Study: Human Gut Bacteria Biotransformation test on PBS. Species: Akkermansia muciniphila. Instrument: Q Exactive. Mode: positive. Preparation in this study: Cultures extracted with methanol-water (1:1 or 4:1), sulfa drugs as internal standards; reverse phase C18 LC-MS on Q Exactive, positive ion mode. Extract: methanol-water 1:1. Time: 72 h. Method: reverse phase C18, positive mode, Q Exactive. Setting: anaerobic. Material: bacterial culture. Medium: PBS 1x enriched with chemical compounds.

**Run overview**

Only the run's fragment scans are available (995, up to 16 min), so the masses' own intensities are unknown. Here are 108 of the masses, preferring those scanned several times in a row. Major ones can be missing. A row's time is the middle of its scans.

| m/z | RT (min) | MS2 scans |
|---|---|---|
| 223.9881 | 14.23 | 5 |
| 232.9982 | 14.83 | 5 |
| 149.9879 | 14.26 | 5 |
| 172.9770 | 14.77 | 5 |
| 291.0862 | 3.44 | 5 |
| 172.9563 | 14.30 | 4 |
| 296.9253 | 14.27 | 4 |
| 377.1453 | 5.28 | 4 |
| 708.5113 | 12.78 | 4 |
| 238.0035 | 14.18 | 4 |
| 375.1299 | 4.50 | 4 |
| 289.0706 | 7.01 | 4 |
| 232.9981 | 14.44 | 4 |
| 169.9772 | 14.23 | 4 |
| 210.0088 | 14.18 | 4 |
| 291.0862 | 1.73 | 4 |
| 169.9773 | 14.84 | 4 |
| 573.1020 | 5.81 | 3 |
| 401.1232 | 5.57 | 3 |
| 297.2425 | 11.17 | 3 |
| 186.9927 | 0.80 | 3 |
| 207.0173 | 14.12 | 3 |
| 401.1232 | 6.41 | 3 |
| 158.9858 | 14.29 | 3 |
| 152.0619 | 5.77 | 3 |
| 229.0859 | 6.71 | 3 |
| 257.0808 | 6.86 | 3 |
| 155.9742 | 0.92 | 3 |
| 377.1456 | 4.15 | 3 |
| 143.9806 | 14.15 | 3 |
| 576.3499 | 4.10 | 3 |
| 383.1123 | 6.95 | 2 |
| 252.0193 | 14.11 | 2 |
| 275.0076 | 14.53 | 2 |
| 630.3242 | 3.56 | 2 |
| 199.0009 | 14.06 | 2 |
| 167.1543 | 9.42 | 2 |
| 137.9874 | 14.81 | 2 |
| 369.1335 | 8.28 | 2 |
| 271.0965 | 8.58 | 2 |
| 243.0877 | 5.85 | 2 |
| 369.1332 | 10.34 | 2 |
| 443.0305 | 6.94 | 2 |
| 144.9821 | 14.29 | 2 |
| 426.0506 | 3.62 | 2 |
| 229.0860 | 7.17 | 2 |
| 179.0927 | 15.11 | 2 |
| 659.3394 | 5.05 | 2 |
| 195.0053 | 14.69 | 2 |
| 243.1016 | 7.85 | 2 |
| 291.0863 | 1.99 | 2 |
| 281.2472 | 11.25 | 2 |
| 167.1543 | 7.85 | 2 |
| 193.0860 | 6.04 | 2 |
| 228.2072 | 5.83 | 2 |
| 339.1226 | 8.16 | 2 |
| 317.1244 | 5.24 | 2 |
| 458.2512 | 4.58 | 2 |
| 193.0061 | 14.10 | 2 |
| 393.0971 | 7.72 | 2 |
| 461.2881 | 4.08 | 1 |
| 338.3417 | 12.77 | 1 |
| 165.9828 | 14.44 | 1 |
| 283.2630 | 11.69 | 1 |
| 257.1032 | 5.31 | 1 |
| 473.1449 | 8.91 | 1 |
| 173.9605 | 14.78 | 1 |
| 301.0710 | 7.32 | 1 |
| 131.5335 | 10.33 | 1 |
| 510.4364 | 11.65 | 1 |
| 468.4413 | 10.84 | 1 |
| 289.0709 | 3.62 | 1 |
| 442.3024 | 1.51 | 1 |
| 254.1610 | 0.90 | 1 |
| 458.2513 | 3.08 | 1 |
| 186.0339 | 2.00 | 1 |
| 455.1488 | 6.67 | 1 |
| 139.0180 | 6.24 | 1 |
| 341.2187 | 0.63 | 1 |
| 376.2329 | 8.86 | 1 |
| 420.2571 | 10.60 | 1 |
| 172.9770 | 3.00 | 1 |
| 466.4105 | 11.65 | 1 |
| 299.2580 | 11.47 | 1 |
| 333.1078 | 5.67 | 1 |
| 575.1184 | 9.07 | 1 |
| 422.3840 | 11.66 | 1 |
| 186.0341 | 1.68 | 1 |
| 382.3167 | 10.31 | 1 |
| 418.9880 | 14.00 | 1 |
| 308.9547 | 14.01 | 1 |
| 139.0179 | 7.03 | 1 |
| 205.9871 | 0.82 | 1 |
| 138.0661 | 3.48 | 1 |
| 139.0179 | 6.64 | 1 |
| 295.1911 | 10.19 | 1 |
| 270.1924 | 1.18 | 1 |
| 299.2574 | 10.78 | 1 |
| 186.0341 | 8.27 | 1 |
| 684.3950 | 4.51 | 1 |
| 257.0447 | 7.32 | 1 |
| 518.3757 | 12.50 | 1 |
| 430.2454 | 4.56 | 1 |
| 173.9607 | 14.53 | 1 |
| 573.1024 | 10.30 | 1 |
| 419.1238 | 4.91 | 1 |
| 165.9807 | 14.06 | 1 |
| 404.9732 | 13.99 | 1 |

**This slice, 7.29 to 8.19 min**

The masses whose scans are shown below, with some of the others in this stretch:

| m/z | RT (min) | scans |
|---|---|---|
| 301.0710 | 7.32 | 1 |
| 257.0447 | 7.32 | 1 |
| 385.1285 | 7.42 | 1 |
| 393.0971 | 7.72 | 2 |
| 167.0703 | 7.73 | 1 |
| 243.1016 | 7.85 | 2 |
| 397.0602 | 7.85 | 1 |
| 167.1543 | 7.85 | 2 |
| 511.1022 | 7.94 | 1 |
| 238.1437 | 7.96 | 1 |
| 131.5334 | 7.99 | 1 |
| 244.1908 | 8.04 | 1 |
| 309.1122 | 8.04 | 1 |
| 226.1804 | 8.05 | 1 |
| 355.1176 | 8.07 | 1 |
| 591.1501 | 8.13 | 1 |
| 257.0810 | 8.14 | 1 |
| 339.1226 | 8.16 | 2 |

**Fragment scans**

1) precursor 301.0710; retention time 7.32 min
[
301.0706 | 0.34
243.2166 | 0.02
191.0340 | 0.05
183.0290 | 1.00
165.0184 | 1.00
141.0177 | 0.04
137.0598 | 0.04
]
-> Ion formula C16H13O6+; adduct and structure open. Confidence 1.00.
Assigned peaks:
165.0184 C8H5O4+
183.0290 C8H7O5+
191.0340 C10H7O4+
301.0706 C16H13O6+ precursor

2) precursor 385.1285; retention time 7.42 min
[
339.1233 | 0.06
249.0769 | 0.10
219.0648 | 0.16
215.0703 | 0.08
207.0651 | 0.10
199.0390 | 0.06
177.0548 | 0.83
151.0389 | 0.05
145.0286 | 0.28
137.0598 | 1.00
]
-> C21H21O7+; most likely C21H20O7 as [M+H]+. No structure assigned. Confidence 0.99.
Assigned peaks:
137.0598 C8H9O2+
145.0286 C9H5O2+
151.0389 C8H7O3+
177.0548 C10H9O3+
199.0390 C12H7O3+
207.0651 C11H11O4+
215.0703 C13H11O3+
219.0648 C12H11O4+
249.0769 C13H13O5+
339.1233 C20H19O5+ (CH2O2 lost)

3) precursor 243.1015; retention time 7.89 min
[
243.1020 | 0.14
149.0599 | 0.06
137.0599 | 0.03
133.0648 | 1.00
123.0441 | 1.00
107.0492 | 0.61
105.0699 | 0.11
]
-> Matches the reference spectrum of Equol. Formula C15H14O3, ion [M+H]+, structure Oc1ccc(C2COc3cc(O)ccc3C2)cc1.
Assigned peaks:
105.0699 C8H9+
107.0492 C7H7O+ hydroxybenzyl
123.0441 C7H7O2+
133.0648 C9H9O+
137.0599 C8H9O2+
149.0599 C9H9O2+ (*C1COc2cc(O)ccc2C1)
243.1020 C15H15O3+ precursor

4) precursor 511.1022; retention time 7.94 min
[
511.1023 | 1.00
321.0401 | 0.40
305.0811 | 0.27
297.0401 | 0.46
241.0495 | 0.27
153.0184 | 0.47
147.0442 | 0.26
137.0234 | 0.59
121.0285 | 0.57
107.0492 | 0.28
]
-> Ion formula C29H19O9+; adduct and structure open. Confidence 0.95.
Assigned peaks:
107.0492 C7H7O+
121.0285 C7H5O2+
137.0234 C7H5O3+
147.0442 C9H7O2+
153.0184 C7H5O4+
241.0495 C14H9O4+
297.0401 C16H9O6+
305.0811 C19H13O4+
511.1023 C29H19O9+ precursor

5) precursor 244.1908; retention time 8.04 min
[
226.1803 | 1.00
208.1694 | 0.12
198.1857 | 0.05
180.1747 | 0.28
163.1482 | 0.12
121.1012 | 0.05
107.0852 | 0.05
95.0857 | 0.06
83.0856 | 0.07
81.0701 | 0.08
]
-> C13H26NO3+; most likely C13H25NO3 as [M+H]+. No structure assigned. Confidence 0.99. Class: Fatty Acyls.
Assigned peaks:
81.0701 C6H9+
83.0856 C6H11+
95.0857 C7H11+
107.0852 C8H11+
121.1012 C9H13+
163.1482 C12H19+
180.1747 C12H22N+ (CH2O2 + H2O lost)
198.1857 C12H24NO+ (CH2O2 lost)
208.1694 C13H22NO+ (2 H2O lost)
226.1803 C13H24NO2+ (H2O lost)
Possible structures for C13H25NO3 [M+H]+ (probability):
13-amino-13-oxotridecanoic acid, NC(=O)CCCCCCCCCCCC(=O)O (in silico) (21%)
not listed (79%)

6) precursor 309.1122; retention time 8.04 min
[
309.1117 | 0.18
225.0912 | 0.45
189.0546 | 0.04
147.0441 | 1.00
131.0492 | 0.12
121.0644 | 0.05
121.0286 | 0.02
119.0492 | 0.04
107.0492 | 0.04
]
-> [M+H]+ of Bisdemethoxycurcumin (C19H16O4); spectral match. O=C(C=Cc1ccc(O)cc1)CC(=O)C=Cc1ccc(O)cc1 The isomer 5-hydroxy-1,7-bis(4-hydroxyphenyl)hepta-1,4,6-trien-3-one (O=C(C=Cc1ccc(O)cc1)C=C(O)C=Cc1ccc(O)cc1) fits about as well.
Assigned peaks:
107.0492 C7H7O+
119.0492 C8H7O+
121.0286 C7H5O2+
121.0644 C8H9O+
131.0492 C9H7O+
147.0441 C9H7O2+
189.0546 C11H9O3+
225.0912 C15H13O2+ (C4H4O2 lost)
309.1117 C19H17O4+ precursor

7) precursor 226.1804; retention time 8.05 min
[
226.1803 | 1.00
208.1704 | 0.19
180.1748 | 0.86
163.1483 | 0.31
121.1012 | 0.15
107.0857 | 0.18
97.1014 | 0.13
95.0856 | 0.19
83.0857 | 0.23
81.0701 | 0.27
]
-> Elutes with scan 5, and the two masses fit one molecule, C13H25NO3, as [M+H]+ there and [M+H-H2O]+ here. The ion is then C13H24NO2+.
Assigned peaks:
81.0701 C6H9+
83.0857 C6H11+
95.0856 C7H11+
97.1014 C7H13+
107.0857 C8H11+
121.1012 C9H13+
163.1483 C12H19+ (CH5NO2 lost)
180.1748 C12H22N+ (CH2O2 lost)
208.1704 C13H22NO+ (H2O lost)
226.1803 C13H24NO2+ precursor

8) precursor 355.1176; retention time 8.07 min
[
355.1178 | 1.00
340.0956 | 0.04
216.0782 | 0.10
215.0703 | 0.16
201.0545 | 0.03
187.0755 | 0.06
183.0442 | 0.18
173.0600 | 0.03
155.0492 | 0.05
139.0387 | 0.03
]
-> C20H19O6+; most likely C20H18O6 as [M+H]+. No structure assigned. Confidence 0.94.
Assigned peaks:
139.0387 C7H7O3+
155.0492 C11H7O+
173.0600 C11H9O2+
183.0442 C12H7O2+
187.0755 C12H11O2+
201.0545 C12H9O3+
215.0703 C13H11O3+
216.0782 C13H12O3+•
355.1178 C20H19O6+ precursor

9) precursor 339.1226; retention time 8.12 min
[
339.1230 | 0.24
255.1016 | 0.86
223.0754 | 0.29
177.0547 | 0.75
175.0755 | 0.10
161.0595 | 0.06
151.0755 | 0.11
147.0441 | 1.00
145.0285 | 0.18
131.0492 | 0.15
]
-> [M+H]+ of Demethoxycurcumin (C20H18O5); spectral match. COc1cc(C=CC(=O)CC(=O)C=Cc2ccc(O)cc2)ccc1O.
Assigned peaks:
131.0492 C9H7O+
145.0285 C9H5O2+
147.0441 C9H7O2+ coumaroyl acylium
151.0755 C9H11O2+
161.0595 C10H9O2+ (*CC(=O)C=Cc1ccc(O)cc1)
175.0755 C11H11O2+
177.0547 C10H9O3+ feruloyl acylium
223.0754 C15H11O2+
255.1016 C16H15O3+ (C4H4O2 lost)
339.1230 C20H19O5+ precursor

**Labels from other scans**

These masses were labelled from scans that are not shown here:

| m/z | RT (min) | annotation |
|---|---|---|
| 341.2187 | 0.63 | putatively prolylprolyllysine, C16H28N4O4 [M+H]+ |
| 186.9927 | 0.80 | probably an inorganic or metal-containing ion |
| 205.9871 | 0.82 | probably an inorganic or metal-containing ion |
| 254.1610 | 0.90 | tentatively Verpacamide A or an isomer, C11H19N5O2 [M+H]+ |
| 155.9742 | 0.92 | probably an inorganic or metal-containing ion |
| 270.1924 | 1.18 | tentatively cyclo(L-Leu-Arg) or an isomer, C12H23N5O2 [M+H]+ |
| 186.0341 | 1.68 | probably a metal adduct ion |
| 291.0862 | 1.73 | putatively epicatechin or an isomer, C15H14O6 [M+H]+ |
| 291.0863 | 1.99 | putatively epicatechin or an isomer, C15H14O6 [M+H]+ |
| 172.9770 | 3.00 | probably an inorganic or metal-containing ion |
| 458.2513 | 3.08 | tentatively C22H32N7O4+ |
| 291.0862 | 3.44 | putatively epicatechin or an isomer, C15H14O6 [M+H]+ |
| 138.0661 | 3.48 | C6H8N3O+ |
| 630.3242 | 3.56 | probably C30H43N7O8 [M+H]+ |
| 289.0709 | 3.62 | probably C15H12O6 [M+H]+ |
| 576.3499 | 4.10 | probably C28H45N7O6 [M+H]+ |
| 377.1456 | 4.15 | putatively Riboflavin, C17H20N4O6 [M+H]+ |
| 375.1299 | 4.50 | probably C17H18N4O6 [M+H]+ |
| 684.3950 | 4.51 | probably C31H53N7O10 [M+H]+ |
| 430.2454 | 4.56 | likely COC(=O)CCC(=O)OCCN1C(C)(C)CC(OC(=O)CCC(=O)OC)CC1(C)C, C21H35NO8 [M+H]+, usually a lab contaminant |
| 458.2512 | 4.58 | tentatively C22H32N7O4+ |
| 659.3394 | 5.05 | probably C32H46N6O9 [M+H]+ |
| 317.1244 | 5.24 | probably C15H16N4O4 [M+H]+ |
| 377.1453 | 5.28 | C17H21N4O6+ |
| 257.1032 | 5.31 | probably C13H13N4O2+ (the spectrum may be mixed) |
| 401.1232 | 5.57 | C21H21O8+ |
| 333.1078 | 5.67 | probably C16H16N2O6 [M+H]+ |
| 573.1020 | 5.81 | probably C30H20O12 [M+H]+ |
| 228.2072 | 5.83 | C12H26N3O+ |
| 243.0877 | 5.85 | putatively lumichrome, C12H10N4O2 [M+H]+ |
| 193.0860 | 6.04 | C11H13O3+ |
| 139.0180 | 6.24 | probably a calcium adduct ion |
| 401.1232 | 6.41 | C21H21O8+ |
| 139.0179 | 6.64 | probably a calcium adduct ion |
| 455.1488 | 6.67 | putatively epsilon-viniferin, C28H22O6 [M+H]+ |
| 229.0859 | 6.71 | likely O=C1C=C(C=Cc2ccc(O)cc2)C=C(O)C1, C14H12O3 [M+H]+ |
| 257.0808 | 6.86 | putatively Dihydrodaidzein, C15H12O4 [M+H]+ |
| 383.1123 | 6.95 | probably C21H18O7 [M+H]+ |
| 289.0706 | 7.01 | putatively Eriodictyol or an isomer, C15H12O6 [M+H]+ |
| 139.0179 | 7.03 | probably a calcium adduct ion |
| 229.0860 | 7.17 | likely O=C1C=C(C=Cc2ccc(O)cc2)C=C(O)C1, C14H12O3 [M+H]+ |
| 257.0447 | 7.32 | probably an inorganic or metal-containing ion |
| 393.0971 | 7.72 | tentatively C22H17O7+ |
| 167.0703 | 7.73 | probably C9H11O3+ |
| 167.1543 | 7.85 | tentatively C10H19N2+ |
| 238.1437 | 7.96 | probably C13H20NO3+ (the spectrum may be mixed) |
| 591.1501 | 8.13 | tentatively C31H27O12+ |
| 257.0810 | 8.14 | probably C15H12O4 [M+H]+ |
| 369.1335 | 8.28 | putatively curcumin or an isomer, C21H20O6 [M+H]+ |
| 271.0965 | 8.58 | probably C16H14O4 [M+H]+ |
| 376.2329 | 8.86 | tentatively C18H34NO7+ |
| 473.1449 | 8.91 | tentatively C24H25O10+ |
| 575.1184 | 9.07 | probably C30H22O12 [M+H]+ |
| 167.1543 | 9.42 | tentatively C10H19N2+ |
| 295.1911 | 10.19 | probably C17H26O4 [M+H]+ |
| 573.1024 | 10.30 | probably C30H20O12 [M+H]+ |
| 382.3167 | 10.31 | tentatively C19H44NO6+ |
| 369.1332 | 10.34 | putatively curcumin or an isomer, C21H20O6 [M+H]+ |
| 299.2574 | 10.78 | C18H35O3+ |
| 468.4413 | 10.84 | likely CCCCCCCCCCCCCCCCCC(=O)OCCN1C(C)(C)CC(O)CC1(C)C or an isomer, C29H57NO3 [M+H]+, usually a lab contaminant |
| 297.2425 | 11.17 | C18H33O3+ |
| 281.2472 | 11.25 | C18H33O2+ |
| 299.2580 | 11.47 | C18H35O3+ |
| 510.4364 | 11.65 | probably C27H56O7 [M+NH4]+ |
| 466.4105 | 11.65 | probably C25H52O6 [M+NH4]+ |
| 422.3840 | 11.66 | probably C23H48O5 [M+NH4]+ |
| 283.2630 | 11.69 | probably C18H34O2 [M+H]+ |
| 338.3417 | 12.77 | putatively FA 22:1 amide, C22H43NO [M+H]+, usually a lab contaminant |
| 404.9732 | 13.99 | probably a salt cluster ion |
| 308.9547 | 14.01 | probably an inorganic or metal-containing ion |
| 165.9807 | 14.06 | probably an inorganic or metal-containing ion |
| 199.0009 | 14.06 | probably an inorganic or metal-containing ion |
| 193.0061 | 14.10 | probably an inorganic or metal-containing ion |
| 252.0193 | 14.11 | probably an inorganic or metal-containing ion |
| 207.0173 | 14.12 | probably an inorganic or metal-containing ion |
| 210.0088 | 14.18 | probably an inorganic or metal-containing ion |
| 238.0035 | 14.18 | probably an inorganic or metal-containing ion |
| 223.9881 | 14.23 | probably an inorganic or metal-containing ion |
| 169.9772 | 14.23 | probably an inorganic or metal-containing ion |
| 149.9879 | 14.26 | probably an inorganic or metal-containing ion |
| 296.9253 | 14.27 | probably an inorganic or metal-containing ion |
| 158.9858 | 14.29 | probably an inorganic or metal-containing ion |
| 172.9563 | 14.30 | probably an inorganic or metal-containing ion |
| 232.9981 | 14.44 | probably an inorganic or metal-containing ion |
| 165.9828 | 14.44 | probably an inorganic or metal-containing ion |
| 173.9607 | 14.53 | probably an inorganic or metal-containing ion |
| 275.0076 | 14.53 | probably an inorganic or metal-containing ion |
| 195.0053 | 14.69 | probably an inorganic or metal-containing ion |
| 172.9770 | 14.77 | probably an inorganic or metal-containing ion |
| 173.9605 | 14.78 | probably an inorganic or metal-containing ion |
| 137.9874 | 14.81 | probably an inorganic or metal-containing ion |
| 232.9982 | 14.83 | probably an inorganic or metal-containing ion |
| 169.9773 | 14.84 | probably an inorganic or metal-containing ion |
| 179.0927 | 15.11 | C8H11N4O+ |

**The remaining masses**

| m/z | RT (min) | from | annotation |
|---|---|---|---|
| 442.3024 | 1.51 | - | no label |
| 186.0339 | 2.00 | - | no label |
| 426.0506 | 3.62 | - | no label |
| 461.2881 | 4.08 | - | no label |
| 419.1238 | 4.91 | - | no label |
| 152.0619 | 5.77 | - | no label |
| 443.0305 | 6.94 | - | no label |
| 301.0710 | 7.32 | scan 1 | C16H13O6+ |
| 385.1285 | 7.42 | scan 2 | probably C21H20O7 [M+H]+ |
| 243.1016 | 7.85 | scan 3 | putatively Equol, C15H14O3 [M+H]+ |
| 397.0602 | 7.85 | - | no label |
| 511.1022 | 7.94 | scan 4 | C29H19O9+ |
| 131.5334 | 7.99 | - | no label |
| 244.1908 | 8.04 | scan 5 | probably C13H25NO3 [M+H]+ |
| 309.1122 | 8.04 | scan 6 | putatively Bisdemethoxycurcumin or an isomer, C19H16O4 [M+H]+ |
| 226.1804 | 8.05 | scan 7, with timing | probably [M+H-H2O]+ of the molecule that gives 244.1908 (C13H25NO3) |
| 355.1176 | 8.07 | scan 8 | probably C20H18O6 [M+H]+ |
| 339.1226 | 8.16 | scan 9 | putatively Demethoxycurcumin, C20H18O5 [M+H]+ |
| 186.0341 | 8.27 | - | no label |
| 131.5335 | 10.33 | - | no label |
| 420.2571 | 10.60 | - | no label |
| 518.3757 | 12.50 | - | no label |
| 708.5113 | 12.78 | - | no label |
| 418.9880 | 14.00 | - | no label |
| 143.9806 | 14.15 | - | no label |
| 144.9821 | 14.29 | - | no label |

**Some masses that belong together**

- At 8.04 min, 2 masses probably come from one molecule, C13H25NO3: 244.1908 [M+H]+ and 226.1804 [M+H-H2O]+.